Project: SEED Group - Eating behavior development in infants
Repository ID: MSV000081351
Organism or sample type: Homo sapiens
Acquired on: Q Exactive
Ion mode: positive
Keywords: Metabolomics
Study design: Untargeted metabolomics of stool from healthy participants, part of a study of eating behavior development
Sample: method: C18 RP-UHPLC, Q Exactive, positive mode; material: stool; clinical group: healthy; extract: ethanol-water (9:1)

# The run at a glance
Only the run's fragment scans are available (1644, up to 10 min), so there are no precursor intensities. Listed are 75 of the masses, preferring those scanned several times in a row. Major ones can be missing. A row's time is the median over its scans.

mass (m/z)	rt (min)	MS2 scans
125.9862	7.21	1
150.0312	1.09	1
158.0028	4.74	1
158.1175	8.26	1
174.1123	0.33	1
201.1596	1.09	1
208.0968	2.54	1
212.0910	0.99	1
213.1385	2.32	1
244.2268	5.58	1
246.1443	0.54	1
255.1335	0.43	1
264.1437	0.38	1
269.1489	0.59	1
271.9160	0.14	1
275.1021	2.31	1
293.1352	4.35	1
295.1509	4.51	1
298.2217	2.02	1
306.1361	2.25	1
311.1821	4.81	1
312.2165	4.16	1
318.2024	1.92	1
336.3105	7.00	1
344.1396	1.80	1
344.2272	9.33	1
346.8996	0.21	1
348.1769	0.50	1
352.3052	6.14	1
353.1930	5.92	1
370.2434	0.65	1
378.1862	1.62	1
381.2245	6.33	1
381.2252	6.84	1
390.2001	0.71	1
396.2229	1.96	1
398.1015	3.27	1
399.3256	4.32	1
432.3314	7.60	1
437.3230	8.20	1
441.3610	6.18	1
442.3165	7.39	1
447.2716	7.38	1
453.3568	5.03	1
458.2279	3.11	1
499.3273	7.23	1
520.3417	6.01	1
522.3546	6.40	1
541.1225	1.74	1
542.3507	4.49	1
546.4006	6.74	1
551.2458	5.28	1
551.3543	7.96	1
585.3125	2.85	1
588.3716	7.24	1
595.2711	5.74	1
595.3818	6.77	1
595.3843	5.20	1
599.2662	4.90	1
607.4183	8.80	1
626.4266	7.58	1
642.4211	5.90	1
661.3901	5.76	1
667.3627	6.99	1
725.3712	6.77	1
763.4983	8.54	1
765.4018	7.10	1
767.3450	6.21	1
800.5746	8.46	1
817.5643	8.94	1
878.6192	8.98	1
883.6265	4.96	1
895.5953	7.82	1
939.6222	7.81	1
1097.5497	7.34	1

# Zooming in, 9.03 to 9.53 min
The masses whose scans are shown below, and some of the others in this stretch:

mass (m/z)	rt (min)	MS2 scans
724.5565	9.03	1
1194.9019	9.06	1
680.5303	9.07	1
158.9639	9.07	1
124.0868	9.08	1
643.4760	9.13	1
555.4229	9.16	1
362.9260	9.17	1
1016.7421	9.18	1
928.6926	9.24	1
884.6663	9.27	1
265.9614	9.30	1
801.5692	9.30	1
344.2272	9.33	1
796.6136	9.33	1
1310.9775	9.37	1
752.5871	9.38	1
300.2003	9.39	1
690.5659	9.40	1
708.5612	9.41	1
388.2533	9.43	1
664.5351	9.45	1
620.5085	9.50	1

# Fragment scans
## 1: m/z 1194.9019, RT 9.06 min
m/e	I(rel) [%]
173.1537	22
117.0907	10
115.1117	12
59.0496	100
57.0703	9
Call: Low-mass fragments fit 173.1537 C10H21O2+, 117.0907 C6H13O2+, 115.1117 C7H15O+, 59.0496 C3H7O+, 57.0703 C4H9+.

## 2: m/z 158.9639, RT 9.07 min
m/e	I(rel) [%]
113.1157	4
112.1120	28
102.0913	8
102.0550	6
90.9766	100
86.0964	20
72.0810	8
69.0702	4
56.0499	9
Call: Unassigned.

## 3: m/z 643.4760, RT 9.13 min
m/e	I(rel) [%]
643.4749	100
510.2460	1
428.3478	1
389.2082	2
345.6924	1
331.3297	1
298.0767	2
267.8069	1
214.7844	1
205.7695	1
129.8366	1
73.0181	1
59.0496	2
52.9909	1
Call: Tentative composition C34H68NaO9+. This ion alone may not settle the call.

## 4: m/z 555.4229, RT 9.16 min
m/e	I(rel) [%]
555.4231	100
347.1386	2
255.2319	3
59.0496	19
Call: Likely formula C30H60O7 ([M+Na]+, ion C30H60NaO7+). This ion alone may not settle the call.
Annotated peaks:
  m/z 59.0496 C3H7O+
  m/z 255.2319 C16H31O2+
  m/z 555.4231 C30H60NaO7+ precursor

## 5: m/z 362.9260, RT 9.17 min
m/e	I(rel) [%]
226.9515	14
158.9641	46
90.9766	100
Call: Likely salt cluster ion.

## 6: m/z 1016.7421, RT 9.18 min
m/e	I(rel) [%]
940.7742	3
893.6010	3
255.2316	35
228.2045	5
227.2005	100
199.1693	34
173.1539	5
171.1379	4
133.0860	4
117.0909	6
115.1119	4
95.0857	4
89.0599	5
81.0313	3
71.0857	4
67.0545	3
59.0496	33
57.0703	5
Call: Low-mass fragments fit 173.1539 C10H21O2+, 117.0909 C6H13O2+, 59.0496 C3H7O+.

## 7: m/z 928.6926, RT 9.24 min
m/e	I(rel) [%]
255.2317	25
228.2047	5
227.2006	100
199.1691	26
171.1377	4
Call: Tentatively CCCCCCCCCCCC(=O)OCCOCCOCCOCCOCCOCCOCCOCCOCCOCCOCCOCCOC(=O)CCCCCCCCCCC or a related isomer (C48H94O15, [M+NH4]+). Likely class: Glycerolipids.
Annotated peaks:
  m/z 199.1691 C12H23O2+
  m/z 227.2006 C14H27O2+
  m/z 255.2317 C16H31O2+

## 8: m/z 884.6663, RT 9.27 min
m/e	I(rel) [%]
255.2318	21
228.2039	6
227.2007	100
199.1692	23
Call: Likely formula C46H90O14 ([M+NH4]+, ion C46H94NO14+).
Annotated peaks:
  m/z 199.1692 C12H23O2+
  m/z 227.2007 C14H27O2+
  m/z 255.2318 C16H31O2+

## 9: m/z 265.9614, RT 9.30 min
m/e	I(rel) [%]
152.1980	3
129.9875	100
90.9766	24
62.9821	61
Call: Likely inorganic or metal-containing ion.

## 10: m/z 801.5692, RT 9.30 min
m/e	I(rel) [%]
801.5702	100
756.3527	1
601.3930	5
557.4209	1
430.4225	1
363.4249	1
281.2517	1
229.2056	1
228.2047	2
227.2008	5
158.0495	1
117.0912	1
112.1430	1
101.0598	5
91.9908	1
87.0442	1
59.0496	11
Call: Tentatively CCCCCCCCCCCC(=O)OCCOCCOCCOCCOCCOCCOCCOCCOCCOC(=O)CCCCCCCCCCC or a related isomer (C42H82O12, [M+Na]+). This ion alone may not settle the call.
Annotated peaks:
  m/z 59.0496 C3H7O+
  m/z 87.0442 C4H7O2+
  m/z 101.0598 C5H9O2+
  m/z 117.0912 C6H13O2+
  m/z 227.2008 C14H27O2+
  m/z 601.3930 C30H58NaO10+
  m/z 801.5702 C42H82NaO12+ precursor

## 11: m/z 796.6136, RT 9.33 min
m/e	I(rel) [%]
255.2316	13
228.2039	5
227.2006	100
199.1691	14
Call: Appears at about the same time as scan 10, and the two masses fit one molecule, C42H82O12, as [M+Na]+ there and [M+NH4]+ here. Tentatively CCCCCCCCCCCC(=O)OCCOCCOCCOCCOCCOCCOCCOCCOCCOC(=O)CCCCCCCCCCC or a related isomer (C42H82O12, [M+NH4]+).
Annotated peaks:
  m/z 199.1691 C12H23O2+
  m/z 227.2006 C14H27O2+
  m/z 255.2316 C16H31O2+

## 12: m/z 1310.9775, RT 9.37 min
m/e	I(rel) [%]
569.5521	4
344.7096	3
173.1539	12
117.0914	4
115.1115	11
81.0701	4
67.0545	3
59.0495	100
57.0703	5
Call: Low-mass fragments fit 173.1539 C10H21O2+, 115.1115 C7H15O+, 59.0495 C3H7O+, 57.0703 C4H9+.

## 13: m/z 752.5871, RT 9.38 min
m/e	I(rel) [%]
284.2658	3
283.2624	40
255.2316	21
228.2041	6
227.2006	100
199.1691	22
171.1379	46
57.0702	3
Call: Tentatively CCCCCCCCCCCC(=O)OCCOCCOCCOCCOCCOCCOCCOCCOC(=O)CCCCCCCCCCC or a related isomer (C40H78O11, [M+NH4]+). Likely class: Glycerolipids.
Annotated peaks:
  m/z 171.1379 C10H19O2+
  m/z 199.1691 C12H23O2+
  m/z 227.2006 C14H27O2+
  m/z 255.2316 C16H31O2+
  m/z 283.2624 C18H35O2+

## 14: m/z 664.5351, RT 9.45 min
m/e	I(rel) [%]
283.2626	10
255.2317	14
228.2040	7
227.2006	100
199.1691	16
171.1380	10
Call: Tentatively CCCCCCCCCCCCCCCC(=O)OCCOCCOCCOCCOCCOCCOC(=O)CCCCCCC or a related isomer (C36H70O9, [M+NH4]+). Likely class: Fatty Acyls.
Annotated peaks:
  m/z 171.1380 C10H19O2+
  m/z 199.1691 C12H23O2+
  m/z 227.2006 C14H27O2+
  m/z 255.2317 C16H31O2+
  m/z 283.2626 C18H35O2+
Possible structures for C36H70O9 [M+NH4]+ (probability):
  CCCCCCCCCCCCCCCC(=O)OCCOCCOCCOCCOCCOCCOC(=O)CCCCCCC 0.29
  CCCCCCCCCCCC(=O)OCCOCCOCCOCCOCCOCCOC(=O)CCCCCCCCCCC 0.28
  CCCCCCCCCCCCCC(=O)OCCOCCOCCOCCOCCOCCOC(=O)CCCCCCCCC (in silico) 0.04
  something else 0.39

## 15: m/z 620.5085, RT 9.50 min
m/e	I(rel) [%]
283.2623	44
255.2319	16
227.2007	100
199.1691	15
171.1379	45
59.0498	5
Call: Tentatively CCCCCCCCCCCCCCCC(=O)OCCOCCOCCOCCOCCOC(=O)CCCCCCC or a related isomer (C34H66O8, [M+NH4]+). Likely class: Fatty Acyls.
Annotated peaks:
  m/z 59.0498 C3H7O+
  m/z 171.1379 C10H19O2+
  m/z 199.1691 C12H23O2+
  m/z 227.2007 C14H27O2+
  m/z 255.2319 C16H31O2+
  m/z 283.2623 C18H35O2+

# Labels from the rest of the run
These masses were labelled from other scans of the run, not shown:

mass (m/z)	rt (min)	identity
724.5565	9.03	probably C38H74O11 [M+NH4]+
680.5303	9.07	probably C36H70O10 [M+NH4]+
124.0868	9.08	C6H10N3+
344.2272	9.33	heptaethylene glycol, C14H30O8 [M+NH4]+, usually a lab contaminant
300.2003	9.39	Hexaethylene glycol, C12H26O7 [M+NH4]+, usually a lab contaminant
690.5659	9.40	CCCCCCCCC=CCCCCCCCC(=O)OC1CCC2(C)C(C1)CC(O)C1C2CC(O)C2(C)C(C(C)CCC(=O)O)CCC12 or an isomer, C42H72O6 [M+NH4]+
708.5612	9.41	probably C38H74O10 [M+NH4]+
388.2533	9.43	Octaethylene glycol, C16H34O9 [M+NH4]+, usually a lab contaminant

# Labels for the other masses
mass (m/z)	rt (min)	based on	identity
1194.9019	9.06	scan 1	no label
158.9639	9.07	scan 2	no label
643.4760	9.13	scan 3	tentatively C34H68NaO9+
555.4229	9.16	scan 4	probably C30H60O7 [M+Na]+
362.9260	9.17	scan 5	probably a salt cluster ion
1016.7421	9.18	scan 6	no label
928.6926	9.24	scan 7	tentatively CCCCCCCCCCCC(=O)OCCOCCOCCOCCOCCOCCOCCOCCOCCOCCOCCOCCOC(=O)CCCCCCCCCCC or an isomer, C48H94O15 [M+NH4]+, usually a lab contaminant
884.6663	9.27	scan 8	probably C46H90O14 [M+NH4]+
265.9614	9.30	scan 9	probably an inorganic or metal-containing ion
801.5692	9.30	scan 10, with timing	probably [M+Na]+ of the molecule that gives 796.6136 (C42H82O12), usually a lab contaminant
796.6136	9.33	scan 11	tentatively CCCCCCCCCCCC(=O)OCCOCCOCCOCCOCCOCCOCCOCCOCCOC(=O)CCCCCCCCCCC or an isomer, C42H82O12 [M+NH4]+, usually a lab contaminant
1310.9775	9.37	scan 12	no label
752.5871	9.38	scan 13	tentatively CCCCCCCCCCCC(=O)OCCOCCOCCOCCOCCOCCOCCOCCOC(=O)CCCCCCCCCCC or an isomer, C40H78O11 [M+NH4]+, usually a lab contaminant
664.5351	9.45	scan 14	tentatively CCCCCCCCCCCCCCCC(=O)OCCOCCOCCOCCOCCOCCOC(=O)CCCCCCC or an isomer, C36H70O9 [M+NH4]+, usually a lab contaminant
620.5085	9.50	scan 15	tentatively CCCCCCCCCCCCCCCC(=O)OCCOCCOCCOCCOCCOC(=O)CCCCCCC or an isomer, C34H66O8 [M+NH4]+, usually a lab contaminant

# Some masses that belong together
- At 9.33 min, 2 masses probably come from one molecule, tentatively CCCCCCCCCCCC(=O)OCCOCCOCCOCCOCCOCCOCCOCCOCCOC(=O)CCCCCCCCCCC or an isomer (C42H82O12), usually a lab contaminant: 796.6136 [M+NH4]+ and 801.5692 [M+Na]+.